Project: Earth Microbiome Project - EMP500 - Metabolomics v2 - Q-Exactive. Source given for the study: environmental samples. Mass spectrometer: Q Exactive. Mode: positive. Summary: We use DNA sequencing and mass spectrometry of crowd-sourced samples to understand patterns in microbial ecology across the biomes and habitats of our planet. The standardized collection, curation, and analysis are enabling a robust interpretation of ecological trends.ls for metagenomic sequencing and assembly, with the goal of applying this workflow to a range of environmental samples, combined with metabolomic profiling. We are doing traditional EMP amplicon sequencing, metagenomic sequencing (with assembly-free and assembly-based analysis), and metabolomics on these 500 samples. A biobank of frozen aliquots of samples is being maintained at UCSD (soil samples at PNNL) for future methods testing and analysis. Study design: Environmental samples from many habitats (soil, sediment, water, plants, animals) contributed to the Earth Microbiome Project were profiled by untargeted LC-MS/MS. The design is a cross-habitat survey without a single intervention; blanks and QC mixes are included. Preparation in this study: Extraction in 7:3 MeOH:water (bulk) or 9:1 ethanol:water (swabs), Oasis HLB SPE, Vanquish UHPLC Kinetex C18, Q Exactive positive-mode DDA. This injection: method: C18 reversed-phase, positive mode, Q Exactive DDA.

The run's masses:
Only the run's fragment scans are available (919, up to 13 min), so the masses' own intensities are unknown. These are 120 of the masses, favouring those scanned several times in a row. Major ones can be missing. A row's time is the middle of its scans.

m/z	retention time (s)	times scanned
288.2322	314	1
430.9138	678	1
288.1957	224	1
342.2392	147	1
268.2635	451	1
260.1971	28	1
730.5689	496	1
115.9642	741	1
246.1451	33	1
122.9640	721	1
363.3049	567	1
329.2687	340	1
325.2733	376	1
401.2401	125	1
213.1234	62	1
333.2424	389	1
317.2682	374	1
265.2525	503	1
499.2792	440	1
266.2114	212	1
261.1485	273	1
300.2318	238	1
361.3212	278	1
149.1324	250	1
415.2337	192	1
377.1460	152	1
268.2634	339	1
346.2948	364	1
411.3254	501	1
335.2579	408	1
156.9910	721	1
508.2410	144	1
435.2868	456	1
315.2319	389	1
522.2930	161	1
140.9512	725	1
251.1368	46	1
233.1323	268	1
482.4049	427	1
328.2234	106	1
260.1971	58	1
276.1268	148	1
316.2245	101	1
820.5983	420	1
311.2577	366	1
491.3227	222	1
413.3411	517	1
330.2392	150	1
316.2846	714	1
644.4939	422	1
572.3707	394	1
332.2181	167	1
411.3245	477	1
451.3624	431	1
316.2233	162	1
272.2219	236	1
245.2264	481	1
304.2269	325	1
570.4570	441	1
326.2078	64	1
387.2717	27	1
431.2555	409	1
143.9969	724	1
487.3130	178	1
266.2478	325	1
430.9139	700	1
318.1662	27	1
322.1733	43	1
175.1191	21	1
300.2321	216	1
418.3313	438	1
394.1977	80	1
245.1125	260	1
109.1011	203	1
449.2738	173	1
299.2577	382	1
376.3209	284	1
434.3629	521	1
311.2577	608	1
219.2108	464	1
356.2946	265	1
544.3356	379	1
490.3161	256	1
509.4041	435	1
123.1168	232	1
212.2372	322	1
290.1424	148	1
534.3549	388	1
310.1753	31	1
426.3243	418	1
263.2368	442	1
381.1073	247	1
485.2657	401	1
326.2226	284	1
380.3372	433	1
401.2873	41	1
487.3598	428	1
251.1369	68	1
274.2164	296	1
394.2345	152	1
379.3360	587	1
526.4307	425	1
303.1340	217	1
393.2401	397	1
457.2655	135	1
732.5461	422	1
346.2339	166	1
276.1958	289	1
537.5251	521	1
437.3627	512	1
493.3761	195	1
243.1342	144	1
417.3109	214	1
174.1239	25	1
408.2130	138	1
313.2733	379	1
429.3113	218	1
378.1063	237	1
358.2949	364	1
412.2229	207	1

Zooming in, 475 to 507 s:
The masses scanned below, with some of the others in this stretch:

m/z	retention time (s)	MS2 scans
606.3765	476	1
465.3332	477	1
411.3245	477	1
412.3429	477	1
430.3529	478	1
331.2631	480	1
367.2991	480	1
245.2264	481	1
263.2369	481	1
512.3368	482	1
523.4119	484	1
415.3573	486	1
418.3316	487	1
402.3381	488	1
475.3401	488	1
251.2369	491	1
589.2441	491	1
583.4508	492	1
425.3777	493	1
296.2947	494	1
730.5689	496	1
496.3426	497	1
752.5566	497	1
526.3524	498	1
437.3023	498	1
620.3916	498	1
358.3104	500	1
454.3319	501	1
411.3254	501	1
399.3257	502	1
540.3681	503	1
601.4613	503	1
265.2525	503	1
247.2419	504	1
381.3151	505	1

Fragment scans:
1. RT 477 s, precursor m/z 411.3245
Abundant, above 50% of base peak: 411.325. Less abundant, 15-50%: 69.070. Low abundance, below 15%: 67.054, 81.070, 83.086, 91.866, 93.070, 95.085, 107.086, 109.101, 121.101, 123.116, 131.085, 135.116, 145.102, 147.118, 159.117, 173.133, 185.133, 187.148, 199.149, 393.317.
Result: Composition C28H43O2+; not identified further.
Peak formulas, by exact mass: 67.054 C5H7+ | 69.070 C5H9+ | 81.070 C6H9+ | 83.086 C6H11+ | 93.070 C7H9+ | 95.085 C7H11+ | 107.086 C8H11+ | 109.101 C8H13+ | 121.101 C9H13+ | 123.116 C9H15+ | 131.085 C10H11+ | 135.116 C10H15+ | 145.102 C11H13+ | 147.118 C11H15+ | 159.117 C12H15+ | 173.133 C13H17+ | 185.133 C14H17+ | 187.148 C14H19+ | 199.149 C15H19+ | 393.317 C28H41O+ (H2O lost) | 411.325 C28H43O2+ precursor
Candidates for C28H44O3 [M+H-H2O]+, with the chance of each: Ergosterol peroxide, CC(C)C(C)C=CC(C)C1CCC2C1(C)CCC1C23C=CC2(CC(O)CCC12C)OO3 (0.22) | not listed (0.78)

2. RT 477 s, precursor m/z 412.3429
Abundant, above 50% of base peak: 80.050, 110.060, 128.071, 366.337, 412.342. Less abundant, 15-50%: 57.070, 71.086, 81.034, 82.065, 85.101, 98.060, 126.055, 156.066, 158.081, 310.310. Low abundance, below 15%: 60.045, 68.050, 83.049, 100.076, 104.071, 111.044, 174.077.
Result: Tentative composition C24H46NO4+. Another ion of the same compound would help confirm this.
Peak formulas, by exact mass: 57.070 C4H9+ | 60.045 C2H6NO+ | 68.050 C4H6N+ | 71.086 C5H11+ | 80.050 C5H6N+ | 81.034 C5H5O+ | 82.065 C5H8N+ | 83.049 C5H7O+ | 85.101 C6H13+ | 98.060 C5H8NO+ | 100.076 C5H10NO+ | 104.071 C4H10NO2+ | 110.060 C6H8NO+ | 111.044 C6H7O2+ | 126.055 C6H8NO2+ | 128.071 C6H10NO2+ | 156.066 C7H10NO3+ | 158.081 C7H12NO3+ | 174.077 C7H12NO4+ | 310.310 C20H40NO+ (C4H6O3 lost) | 366.337 C23H44NO2+ (CH2O2 lost) | 412.342 C24H46NO4+ precursor

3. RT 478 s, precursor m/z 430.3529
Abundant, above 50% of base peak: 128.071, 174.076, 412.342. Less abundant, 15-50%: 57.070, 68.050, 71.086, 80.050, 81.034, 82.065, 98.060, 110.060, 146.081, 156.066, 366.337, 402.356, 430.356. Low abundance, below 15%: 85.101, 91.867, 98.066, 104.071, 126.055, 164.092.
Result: Likely formula C24H47NO5 ([M+H]+, ion C24H48NO5+).
Peak formulas, by exact mass: 57.070 C4H9+ | 68.050 C4H6N+ | 71.086 C5H11+ | 80.050 C5H6N+ | 81.034 C5H5O+ | 82.065 C5H8N+ | 85.101 C6H13+ | 98.060 C5H8NO+ | 104.071 C4H10NO2+ | 110.060 C6H8NO+ | 126.055 C6H8NO2+ | 128.071 C6H10NO2+ | 146.081 C6H12NO3+ | 156.066 C7H10NO3+ | 164.092 C6H14NO4+ | 174.076 C7H12NO4+ | 366.337 C23H44NO2+ (CH2O2 + H2O lost) | 402.356 C23H48NO4+ (CO lost) | 412.342 C24H46NO4+ (H2O lost) | 430.356 C24H48NO5+ precursor

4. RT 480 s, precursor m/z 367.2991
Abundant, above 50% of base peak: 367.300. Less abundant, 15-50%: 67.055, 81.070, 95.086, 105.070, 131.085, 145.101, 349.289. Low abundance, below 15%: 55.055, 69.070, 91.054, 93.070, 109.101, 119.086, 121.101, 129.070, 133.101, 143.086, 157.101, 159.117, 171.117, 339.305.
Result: Composition C26H39O+; not identified further.
Peak formulas, by exact mass: 55.055 C4H7+ | 67.055 C5H7+ | 69.070 C5H9+ | 81.070 C6H9+ | 91.054 C7H7+ | 93.070 C7H9+ | 95.086 C7H11+ | 105.070 C8H9+ | 109.101 C8H13+ | 119.086 C9H11+ | 121.101 C9H13+ | 129.070 C10H9+ | 131.085 C10H11+ | 133.101 C10H13+ | 143.086 C11H11+ | 145.101 C11H13+ | 157.101 C12H13+ | 159.117 C12H15+ | 171.117 C13H15+ (C13H24O lost) | 339.305 C25H39+ (CO lost) | 349.289 C26H37+ (H2O lost) | 367.300 C26H39O+ precursor

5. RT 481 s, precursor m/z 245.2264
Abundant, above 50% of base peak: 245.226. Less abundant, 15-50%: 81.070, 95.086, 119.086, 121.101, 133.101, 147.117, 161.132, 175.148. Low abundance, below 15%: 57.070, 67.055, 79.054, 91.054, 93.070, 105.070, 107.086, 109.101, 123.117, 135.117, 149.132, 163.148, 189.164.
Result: Composition C18H29+; not identified further.
Peak formulas, by exact mass: 57.070 C4H9+ (C14H20 lost) | 67.055 C5H7+ (C13H22 lost) | 79.054 C6H7+ (C12H22 lost) | 81.070 C6H9+ (C12H20 lost) | 91.054 C7H7+ (C11H22 lost) | 93.070 C7H9+ (C11H20 lost) | 95.086 C7H11+ (C11H18 lost) | 105.070 C8H9+ (C10H20 lost) | 107.086 C8H11+ (C10H18 lost) | 109.101 C8H13+ (C10H16 lost) | 119.086 C9H11+ (C9H18 lost) | 121.101 C9H13+ (C9H16 lost) | 123.117 C9H15+ (C9H14 lost) | 133.101 C10H13+ (C8H16 lost) | 135.117 C10H15+ (C8H14 lost) | 147.117 C11H15+ (C7H14 lost) | 149.132 C11H17+ (C7H12 lost) | 161.132 C12H17+ (C6H12 lost) | 163.148 C12H19+ (C6H10 lost) | 175.148 C13H19+ (C5H10 lost) | 189.164 C14H21+ (C4H8 lost) | 245.226 C18H29+ precursor

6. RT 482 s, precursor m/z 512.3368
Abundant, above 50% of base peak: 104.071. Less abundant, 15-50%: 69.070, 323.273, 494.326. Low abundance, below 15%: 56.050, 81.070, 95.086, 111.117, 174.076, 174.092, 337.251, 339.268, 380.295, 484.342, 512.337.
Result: Composition C31H46NO5+; not identified further.
Peak formulas, by exact mass: 56.050 C3H6N+ | 69.070 C5H9+ | 81.070 C6H9+ | 95.086 C7H11+ | 104.071 C4H10NO2+ | 111.117 C8H15+ | 174.076 C7H12NO4+ | 174.092 C11H12NO+ | 323.273 C24H35+ (C7H11NO5 lost) | 337.251 C24H33O+ (C7H13NO4 lost) | 339.268 C24H35O+ (C7H11NO4 lost) | 380.295 C26H38NO+ (C5H8O4 lost) | 484.342 C30H46NO4+ (CO lost) | 494.326 C31H44NO4+ (H2O lost) | 512.337 C31H46NO5+ precursor

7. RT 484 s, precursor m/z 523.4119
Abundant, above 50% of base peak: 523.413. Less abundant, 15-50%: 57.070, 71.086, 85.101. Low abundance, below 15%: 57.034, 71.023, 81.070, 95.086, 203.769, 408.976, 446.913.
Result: Ranked ion formulas (unconfirmed): C28H60O6P+, score 0.61; C30H55N2O5+, score 0.19; C33H56NaO3+, score 0.15. Top candidate: [M+H]+ of C28H59O6P. If C28H60O6P+: assigned ions: 95.086 C7H11+, 85.101 C6H13+, 81.070 C6H9+, 71.086 C5H11+, 57.070 C4H9+, 57.034 C3H5O+. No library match.

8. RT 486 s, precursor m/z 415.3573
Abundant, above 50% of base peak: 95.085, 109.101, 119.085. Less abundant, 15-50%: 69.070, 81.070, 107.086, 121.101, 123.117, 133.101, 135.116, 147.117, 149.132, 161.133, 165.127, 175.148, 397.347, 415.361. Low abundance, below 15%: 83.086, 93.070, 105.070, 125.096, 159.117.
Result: Likely formula C28H46O2 ([M+H]+, ion C28H47O2+). Class: Steroids and steroid derivatives.
Peak formulas, by exact mass: 69.070 C5H9+ | 81.070 C6H9+ | 83.086 C6H11+ | 93.070 C7H9+ | 95.085 C7H11+ | 105.070 C8H9+ | 107.086 C8H11+ | 109.101 C8H13+ | 119.085 C9H11+ | 121.101 C9H13+ | 123.117 C9H15+ | 125.096 C8H13O+ | 133.101 C10H13+ | 135.116 C10H15+ | 147.117 C11H15+ | 149.132 C11H17+ | 159.117 C12H15+ | 161.133 C12H17+ | 165.127 C11H17O+ | 175.148 C13H19+ | 397.347 C28H45O+ (H2O lost) | 415.361 C28H47O2+ precursor
Candidates for C28H46O2 [M+H]+, with the chance of each: 7-Ketocampesterol, CC(C)C(C)CCC(C)C1CCC2C3C(=O)C=C4CC(O)CCC4(C)C3CCC12C (0.12) | CC(C)C(C)CCC(C)C1CCC2C3C(C=O)=C4CC(O)CCC4(C)C3CCC12C (0.10) | 5a-Campestan-3,6-dion, CC(C)C(C)CCC(C)C1CCC2C3CC(=O)C4CC(=O)CCC4(C)C3CCC12C (0.04) | CCC(CCCC1CCC2C3C(=O)C=C4CC(O)CCC4(C)C3CCC12C)C(C)C (0.04) | CC(CCCC(C)(C)C)C1CCC2C3C(=O)C=C4CC(O)CCC4(C)C3CCC12C (0.03) | not listed (0.67)

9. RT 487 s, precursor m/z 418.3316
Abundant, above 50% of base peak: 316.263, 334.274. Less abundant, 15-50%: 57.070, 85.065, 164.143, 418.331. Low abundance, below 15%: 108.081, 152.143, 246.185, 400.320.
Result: Composition C26H44NO3+; not identified further.
Peak formulas, by exact mass: 57.070 C4H9+ | 85.065 C5H9O+ | 108.081 C7H10N+ | 152.143 C10H18N+ | 164.143 C11H18N+ | 246.185 C16H24NO+ (C10H20O2 lost) | 316.263 C21H34NO+ (C5H10O2 lost) | 334.274 C21H36NO2+ (C5H8O lost) | 400.320 C26H42NO2+ (H2O lost) | 418.331 C26H44NO3+ precursor

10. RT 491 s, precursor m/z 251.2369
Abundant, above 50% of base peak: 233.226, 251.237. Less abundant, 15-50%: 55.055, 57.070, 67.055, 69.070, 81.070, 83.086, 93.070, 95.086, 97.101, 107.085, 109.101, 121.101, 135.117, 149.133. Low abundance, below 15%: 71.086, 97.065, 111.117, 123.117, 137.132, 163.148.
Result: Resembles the [M+H-H2O]+ spectrum of FA 18:1 (m/z 265.2526); the precursor differs by -CH2. Ion formula C17H31O+.
Peak formulas, by exact mass: 55.055 C4H7+ (C13H24O lost) | 57.070 C4H9+ (C13H22O lost) | 67.055 C5H7+ (C12H24O lost) | 69.070 C5H9+ (C12H22O lost) | 71.086 C5H11+ (C12H20O lost) | 81.070 C6H9+ (C11H22O lost) | 83.086 C6H11+ (C11H20O lost) | 93.070 C7H9+ (C10H22O lost) | 95.086 C7H11+ (C10H20O lost) | 97.065 C6H9O+ (C11H22 lost) | 97.101 C7H13+ (C10H18O lost) | 107.085 C8H11+ (C9H20O lost) | 109.101 C8H13+ (C9H18O lost) | 111.117 C8H15+ (C9H16O lost) | 121.101 C9H13+ (C8H18O lost) | 123.117 C9H15+ (C8H16O lost) | 135.117 C10H15+ (C7H16O lost) | 137.132 C10H17+ (C7H14O lost) | 149.133 C11H17+ (C6H14O lost) | 163.148 C12H19+ (C5H12O lost) | 233.226 C17H29+ (H2O lost) | 251.237 C17H31O+ precursor

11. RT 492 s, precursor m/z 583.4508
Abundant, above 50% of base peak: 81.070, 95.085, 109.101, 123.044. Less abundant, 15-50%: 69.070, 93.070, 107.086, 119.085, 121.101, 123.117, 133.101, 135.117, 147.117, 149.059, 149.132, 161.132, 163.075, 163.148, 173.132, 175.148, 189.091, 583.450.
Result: Ranked ion formulas (unconfirmed): C41H59O2+, score 0.88. If C41H59O2+: fragments: 189.091 C12H13O2+, 175.148 C13H19+, 173.132 C13H17+, 163.148 C12H19+, 163.075 C10H11O2+, 161.132 C12H17+, 149.132 C11H17+, 149.059 C9H9O2+, 147.117 C11H15+, 135.117 C10H15+, 133.101 C10H13+, 123.117 C9H15+, 123.044 C7H7O2+, 121.101 C9H13+, 119.085 C9H11+, 109.101 C8H13+, 107.086 C8H11+, 95.085 C7H11+, 93.070 C7H9+, 81.070 C6H9+, 69.070 C5H9+. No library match.

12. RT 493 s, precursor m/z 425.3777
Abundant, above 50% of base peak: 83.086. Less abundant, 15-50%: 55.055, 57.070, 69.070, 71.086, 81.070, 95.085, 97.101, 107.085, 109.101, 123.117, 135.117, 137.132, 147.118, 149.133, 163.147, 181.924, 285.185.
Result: Composition C30H49O+; not identified further. Class: Steroids and steroid derivatives.
Peak formulas, by exact mass: 55.055 C4H7+ | 57.070 C4H9+ | 69.070 C5H9+ | 71.086 C5H11+ | 81.070 C6H9+ | 83.086 C6H11+ | 95.085 C7H11+ | 97.101 C7H13+ | 107.085 C8H11+ | 109.101 C8H13+ | 123.117 C9H15+ | 135.117 C10H15+ | 137.132 C10H17+ | 149.133 C11H17+ | 163.147 C12H19+

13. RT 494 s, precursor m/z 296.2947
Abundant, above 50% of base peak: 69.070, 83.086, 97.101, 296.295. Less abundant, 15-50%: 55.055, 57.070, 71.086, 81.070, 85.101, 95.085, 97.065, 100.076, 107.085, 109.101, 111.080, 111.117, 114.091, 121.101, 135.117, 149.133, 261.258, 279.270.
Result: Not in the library, but it fragments like FA 18:1 amide offset by +14.0157 = +CH2. Formula C19H37NO, [M+H]+. Likely change: one more CH2 (methylated form or homolog).
Peak formulas, by exact mass: 55.055 C4H7+ | 57.070 C4H9+ | 69.070 C5H9+ | 71.086 C5H11+ | 81.070 C6H9+ | 83.086 C6H11+ | 85.101 C6H13+ | 95.085 C7H11+ | 97.065 C6H9O+ (C13H29N lost) | 97.101 C7H13+ (C12H25NO lost) | 100.076 C5H10NO+ (C14H28 lost) | 107.085 C8H11+ | 109.101 C8H13+ (C11H25NO lost) | 111.080 C7H11O+ (C12H27N lost) | 111.117 C8H15+ (C11H23NO lost) | 114.091 C6H12NO+ (C13H26 lost) | 121.101 C9H13+ | 135.117 C10H15+ | 149.133 C11H17+ | 261.258 C19H33+ (H2O + NH3 lost) | 279.270 C19H35O+ (NH3 lost) | 296.295 C19H38NO+ precursor

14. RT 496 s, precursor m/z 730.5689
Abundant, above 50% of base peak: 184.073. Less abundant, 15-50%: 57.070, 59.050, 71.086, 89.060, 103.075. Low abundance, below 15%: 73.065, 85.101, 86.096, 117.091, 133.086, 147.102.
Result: By mass alone: 147.102 C7H15O3+, 133.086 C6H13O3+, 103.075 C5H11O2+, 89.060 C4H9O2+, 86.096 C5H12N+, 85.101 C6H13+, 73.065 C4H9O+, 71.086 C5H11+, 59.050 C3H7O+, 57.070 C4H9+. Commonly read as 89.060 (polyethylene glycol unit), though other structures fit. Formula: undetermined. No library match.

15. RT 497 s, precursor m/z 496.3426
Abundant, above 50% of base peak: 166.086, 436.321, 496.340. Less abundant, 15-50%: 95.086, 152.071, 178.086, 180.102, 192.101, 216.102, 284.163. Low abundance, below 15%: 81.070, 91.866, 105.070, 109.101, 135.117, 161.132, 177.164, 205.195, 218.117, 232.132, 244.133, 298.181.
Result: Composition C31H46NO4+; not identified further.
Peak formulas, by exact mass: 81.070 C6H9+ | 95.086 C7H11+ | 105.070 C8H9+ | 109.101 C8H13+ | 135.117 C10H15+ | 152.071 C8H10NO2+ | 161.132 C12H17+ | 166.086 C9H12NO2+ | 177.164 C13H21+ | 178.086 C10H12NO2+ | 180.102 C10H14NO2+ | 192.101 C11H14NO2+ | 205.195 C15H25+ | 216.102 C13H14NO2+ | 218.117 C13H16NO2+ | 244.133 C15H18NO2+ | 284.163 C18H22NO2+ | 298.181 C19H24NO2+ (C12H22O2 lost) | 436.321 C29H42NO2+ (C2H4O2 lost) | 496.340 C31H46NO4+ precursor

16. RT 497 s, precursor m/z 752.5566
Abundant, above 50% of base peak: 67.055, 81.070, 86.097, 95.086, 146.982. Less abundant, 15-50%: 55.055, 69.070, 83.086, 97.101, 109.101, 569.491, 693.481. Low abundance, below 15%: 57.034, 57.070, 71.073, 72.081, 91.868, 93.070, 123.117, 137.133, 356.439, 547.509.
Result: Formula C41H80NO7P ([M+Na]+), rings plus double bonds: 3. No structure assigned.
Peak formulas, by exact mass: 55.055 C4H7+ | 57.034 C3H5O+ | 57.070 C4H9+ | 67.055 C5H7+ | 69.070 C5H9+ | 72.081 C4H10N+ | 81.070 C6H9+ | 83.086 C6H11+ | 86.097 C5H12N+ | 93.070 C7H9+ | 95.086 C7H11+ | 97.101 C7H13+ | 109.101 C8H13+ | 123.117 C9H15+ | 137.133 C10H17+ | 146.982 C2H5NaO4P+ | 547.509 C36H67O3+ | 693.481 C38H71NaO7P+ (C3H9N lost)

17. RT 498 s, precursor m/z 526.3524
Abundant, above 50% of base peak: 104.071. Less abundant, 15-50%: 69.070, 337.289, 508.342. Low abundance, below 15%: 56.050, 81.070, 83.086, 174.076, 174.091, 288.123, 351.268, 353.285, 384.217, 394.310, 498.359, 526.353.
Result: Tentative composition C32H48NO5+.
Peak formulas, by exact mass: 56.050 C3H6N+ | 69.070 C5H9+ | 81.070 C6H9+ | 83.086 C6H11+ | 104.071 C4H10NO2+ | 174.076 C7H12NO4+ | 174.091 C11H12NO+ | 288.123 C16H18NO4+ | 337.289 C25H37+ (C7H11NO5 lost) | 351.268 C25H35O+ (C7H13NO4 lost) | 353.285 C25H37O+ (C7H11NO4 lost) | 384.217 C23H30NO4+ (C9H18O lost) | 394.310 C27H40NO+ (C5H8O4 lost) | 498.359 C31H48NO4+ (CO lost) | 508.342 C32H46NO4+ (H2O lost) | 526.353 C32H48NO5+ precursor

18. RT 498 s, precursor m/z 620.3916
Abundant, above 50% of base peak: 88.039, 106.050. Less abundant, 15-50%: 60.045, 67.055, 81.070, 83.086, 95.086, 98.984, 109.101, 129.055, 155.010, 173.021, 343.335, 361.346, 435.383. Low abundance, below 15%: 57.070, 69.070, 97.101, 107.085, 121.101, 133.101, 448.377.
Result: Ranked ion formulas (unconfirmed): C31H59NO9P+, score 0.75. Top candidate: [M+H]+ of C31H58NO9P. If C31H59NO9P+: assigned ions: 448.377 C28H50NO3+, 435.383 C28H51O3+, 361.346 C25H45O+, 343.335 C25H43+, 173.021 C3H10O6P+, 155.010 C3H8O5P+, 133.101 C10H13+, 129.055 C6H9O3+, 121.101 C9H13+, 109.101 C8H13+, 107.085 C8H11+, 106.050 C3H8NO3+, 98.984 H4O4P+, 97.101 C7H13+, 95.086 C7H11+, 88.039 C3H6NO2+, 83.086 C6H11+, 81.070 C6H9+, 69.070 C5H9+, 67.055 C5H7+, 60.045 C2H6NO+, 57.070 C4H9+. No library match.

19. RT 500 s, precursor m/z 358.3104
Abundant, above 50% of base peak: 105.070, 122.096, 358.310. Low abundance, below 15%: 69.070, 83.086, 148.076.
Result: Likely formula C24H39NO ([M+H]+, ion C24H40NO+).
Peak formulas, by exact mass: 69.070 C5H9+ | 83.086 C6H11+ | 105.070 C8H9+ | 122.096 C8H12N+ | 148.076 C9H10NO+ | 358.310 C24H40NO+ precursor

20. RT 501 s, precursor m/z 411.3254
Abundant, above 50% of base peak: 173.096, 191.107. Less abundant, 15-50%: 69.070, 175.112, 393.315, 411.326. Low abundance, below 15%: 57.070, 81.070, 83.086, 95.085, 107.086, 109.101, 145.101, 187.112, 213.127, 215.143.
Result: Composition C28H43O2+; not identified further. Class: Steroids and steroid derivatives.
Peak formulas, by exact mass: 57.070 C4H9+ | 69.070 C5H9+ | 81.070 C6H9+ | 83.086 C6H11+ | 95.085 C7H11+ | 107.086 C8H11+ | 109.101 C8H13+ | 145.101 C11H13+ | 173.096 C12H13O+ | 175.112 C12H15O+ | 187.112 C13H15O+ | 191.107 C12H15O2+ | 213.127 C15H17O+ (C13H26O lost) | 215.143 C15H19O+ (C13H24O lost) | 393.315 C28H41O+ (H2O lost) | 411.326 C28H43O2+ precursor

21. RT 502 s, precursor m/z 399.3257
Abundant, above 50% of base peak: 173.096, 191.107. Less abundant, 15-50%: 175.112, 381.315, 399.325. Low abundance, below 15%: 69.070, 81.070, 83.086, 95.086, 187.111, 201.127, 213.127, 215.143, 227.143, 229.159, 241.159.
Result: Likely formula C27H42O2 ([M+H]+, ion C27H43O2+). Class: Steroids and steroid derivatives.
Peak formulas, by exact mass: 69.070 C5H9+ | 81.070 C6H9+ | 83.086 C6H11+ | 95.086 C7H11+ | 173.096 C12H13O+ | 175.112 C12H15O+ | 187.111 C13H15O+ | 191.107 C12H15O2+ | 201.127 C14H17O+ (C13H26O lost) | 213.127 C15H17O+ (C12H26O lost) | 215.143 C15H19O+ (C12H24O lost) | 227.143 C16H19O+ (C11H24O lost) | 229.159 C16H21O+ (C11H22O lost) | 241.159 C17H21O+ (C10H22O lost) | 381.315 C27H41O+ (H2O lost) | 399.325 C27H43O2+ precursor
Candidates for C27H42O2 [M+H]+, with the chance of each: CC(C)CCCC(C)C1CCC2C3=C(CCC21C)C1(C)CCC(O)CC1=CC3=O (0.44) | CC1=C(C=CC2=CCCC3(C)C2CCC3C(C)CCCC(C)C)CC(O)CC1=O (0.06) | not listed (0.50)

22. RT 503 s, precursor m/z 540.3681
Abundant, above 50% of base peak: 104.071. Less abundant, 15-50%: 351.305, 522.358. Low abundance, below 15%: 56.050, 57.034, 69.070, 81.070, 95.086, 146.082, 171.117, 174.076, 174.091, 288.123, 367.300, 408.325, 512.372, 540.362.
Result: Composition C33H50NO5+; not identified further.
Peak formulas, by exact mass: 56.050 C3H6N+ | 57.034 C3H5O+ | 69.070 C5H9+ | 81.070 C6H9+ | 95.086 C7H11+ | 104.071 C4H10NO2+ | 146.082 C6H12NO3+ | 171.117 C13H15+ | 174.076 C7H12NO4+ | 174.091 C11H12NO+ | 288.123 C16H18NO4+ | 351.305 C26H39+ (C7H11NO5 lost) | 367.300 C26H39O+ (C7H11NO4 lost) | 408.325 C28H42NO+ (C5H8O4 lost) | 512.372 C32H50NO4+ (CO lost) | 522.358 C33H48NO4+ (H2O lost)

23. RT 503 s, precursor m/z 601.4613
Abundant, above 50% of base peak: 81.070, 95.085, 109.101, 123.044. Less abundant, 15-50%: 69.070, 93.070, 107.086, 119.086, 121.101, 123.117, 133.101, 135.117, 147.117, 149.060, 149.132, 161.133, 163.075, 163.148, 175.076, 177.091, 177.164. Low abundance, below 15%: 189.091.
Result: Ranked ion formulas (unconfirmed): C41H61O3+, score 0.75. Top candidate: [M+H]+ of C41H60O3. If C41H61O3+: fragments: 189.091 C12H13O2+, 177.164 C13H21+, 177.091 C11H13O2+, 175.076 C11H11O2+, 163.148 C12H19+, 163.075 C10H11O2+, 161.133 C12H17+, 149.132 C11H17+, 149.060 C9H9O2+, 147.117 C11H15+, 135.117 C10H15+, 133.101 C10H13+, 123.117 C9H15+, 123.044 C7H7O2+, 121.101 C9H13+, 119.086 C9H11+, 109.101 C8H13+, 107.086 C8H11+, 95.085 C7H11+, 93.070 C7H9+, 81.070 C6H9+, 69.070 C5H9+. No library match.

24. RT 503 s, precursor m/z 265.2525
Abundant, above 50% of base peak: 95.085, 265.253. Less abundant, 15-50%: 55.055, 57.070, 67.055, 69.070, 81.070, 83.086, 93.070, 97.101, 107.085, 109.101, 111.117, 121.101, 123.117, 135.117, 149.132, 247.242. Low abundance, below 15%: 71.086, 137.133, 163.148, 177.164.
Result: Composition C18H33O+; not identified further. Class: Fatty Acyls.
Peak formulas, by exact mass: 55.055 C4H7+ | 57.070 C4H9+ | 67.055 C5H7+ (C13H26O lost) | 69.070 C5H9+ (C13H24O lost) | 71.086 C5H11+ (C13H22O lost) | 81.070 C6H9+ (C12H24O lost) | 83.086 C6H11+ (C12H22O lost) | 93.070 C7H9+ (C11H24O lost) | 95.085 C7H11+ (C11H22O lost) | 97.101 C7H13+ (C11H20O lost) | 107.085 C8H11+ (C10H22O lost) | 109.101 C8H13+ (C10H20O lost) | 111.117 C8H15+ (C10H18O lost) | 121.101 C9H13+ (C9H20O lost) | 123.117 C9H15+ (C9H18O lost) | 135.117 C10H15+ (C8H18O lost) | 137.133 C10H17+ (C8H16O lost) | 149.132 C11H17+ (C7H16O lost) | 163.148 C12H19+ (C6H14O lost) | 177.164 C13H21+ (C5H12O lost) | 247.242 C18H31+ (H2O lost) | 265.253 C18H33O+ precursor

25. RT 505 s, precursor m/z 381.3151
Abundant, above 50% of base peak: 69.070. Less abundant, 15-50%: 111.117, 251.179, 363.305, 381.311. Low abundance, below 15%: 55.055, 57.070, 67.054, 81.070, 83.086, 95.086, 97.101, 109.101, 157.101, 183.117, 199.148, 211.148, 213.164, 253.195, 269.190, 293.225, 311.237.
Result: Appears at about the same time as scan 21, and the two masses fit one molecule, C27H42O2, as [M+H]+ there and [M+H-H2O]+ here. So this ion is probably C27H41O+.
Peak formulas, by exact mass: 55.055 C4H7+ | 57.070 C4H9+ | 67.054 C5H7+ | 69.070 C5H9+ | 81.070 C6H9+ | 83.086 C6H11+ | 95.086 C7H11+ | 97.101 C7H13+ | 109.101 C8H13+ | 111.117 C8H15+ | 157.101 C12H13+ | 183.117 C14H15+ (C13H26O lost) | 199.148 C15H19+ (C12H22O lost) | 211.148 C16H19+ (C11H22O lost) | 213.164 C16H21+ (C11H20O lost) | 251.179 C19H23+ (C8H18O lost) | 253.195 C19H25+ (C8H16O lost) | 269.190 C19H25O+ (C8H16 lost) | 293.225 C22H29+ (C5H12O lost) | 311.237 C22H31O+ (C5H10 lost) | 363.305 C27H39+ (H2O lost) | 381.311 C27H41O+ precursor

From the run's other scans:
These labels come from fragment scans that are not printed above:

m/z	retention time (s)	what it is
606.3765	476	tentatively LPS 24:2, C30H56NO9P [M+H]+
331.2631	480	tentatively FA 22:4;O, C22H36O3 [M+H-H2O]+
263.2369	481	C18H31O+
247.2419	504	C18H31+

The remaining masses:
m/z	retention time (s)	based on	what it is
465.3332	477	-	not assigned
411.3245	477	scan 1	C28H43O2+
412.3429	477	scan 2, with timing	probably [M+H-H2O]+ of the molecule that gives 430.3529 (C24H47NO5)
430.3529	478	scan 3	probably C24H47NO5 [M+H]+
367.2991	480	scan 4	C26H39O+
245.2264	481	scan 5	C18H29+
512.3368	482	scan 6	C31H46NO5+
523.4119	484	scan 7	not assigned
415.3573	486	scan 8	probably C28H46O2 [M+H]+
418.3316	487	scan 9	C26H44NO3+
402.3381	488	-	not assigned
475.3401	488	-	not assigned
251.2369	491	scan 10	C17H31O+
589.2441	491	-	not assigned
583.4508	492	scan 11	not assigned
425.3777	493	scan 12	C30H49O+
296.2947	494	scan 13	probably C19H37NO [M+H]+
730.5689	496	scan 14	not assigned
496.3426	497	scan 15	C31H46NO4+
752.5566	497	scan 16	probably C41H80NO7P [M+Na]+
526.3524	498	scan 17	tentatively C32H48NO5+
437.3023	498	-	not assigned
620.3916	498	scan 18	not assigned
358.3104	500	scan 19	probably C24H39NO [M+H]+
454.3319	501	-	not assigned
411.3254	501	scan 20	C28H43O2+
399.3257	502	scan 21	probably C27H42O2 [M+H]+
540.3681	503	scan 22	C33H50NO5+
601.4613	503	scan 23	not assigned
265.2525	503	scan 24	C18H33O+
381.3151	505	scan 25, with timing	probably [M+H-H2O]+ of the molecule that gives 399.3257 (C27H42O2)

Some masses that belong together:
- At 478 s, 2 masses probably come from one molecule, C24H47NO5: 430.3529 [M+H]+ and 412.3429 [M+H-H2O]+.
- At 502 s, 2 masses probably come from one molecule, C27H42O2: 399.3257 [M+H]+ and 381.3151 [M+H-H2O]+.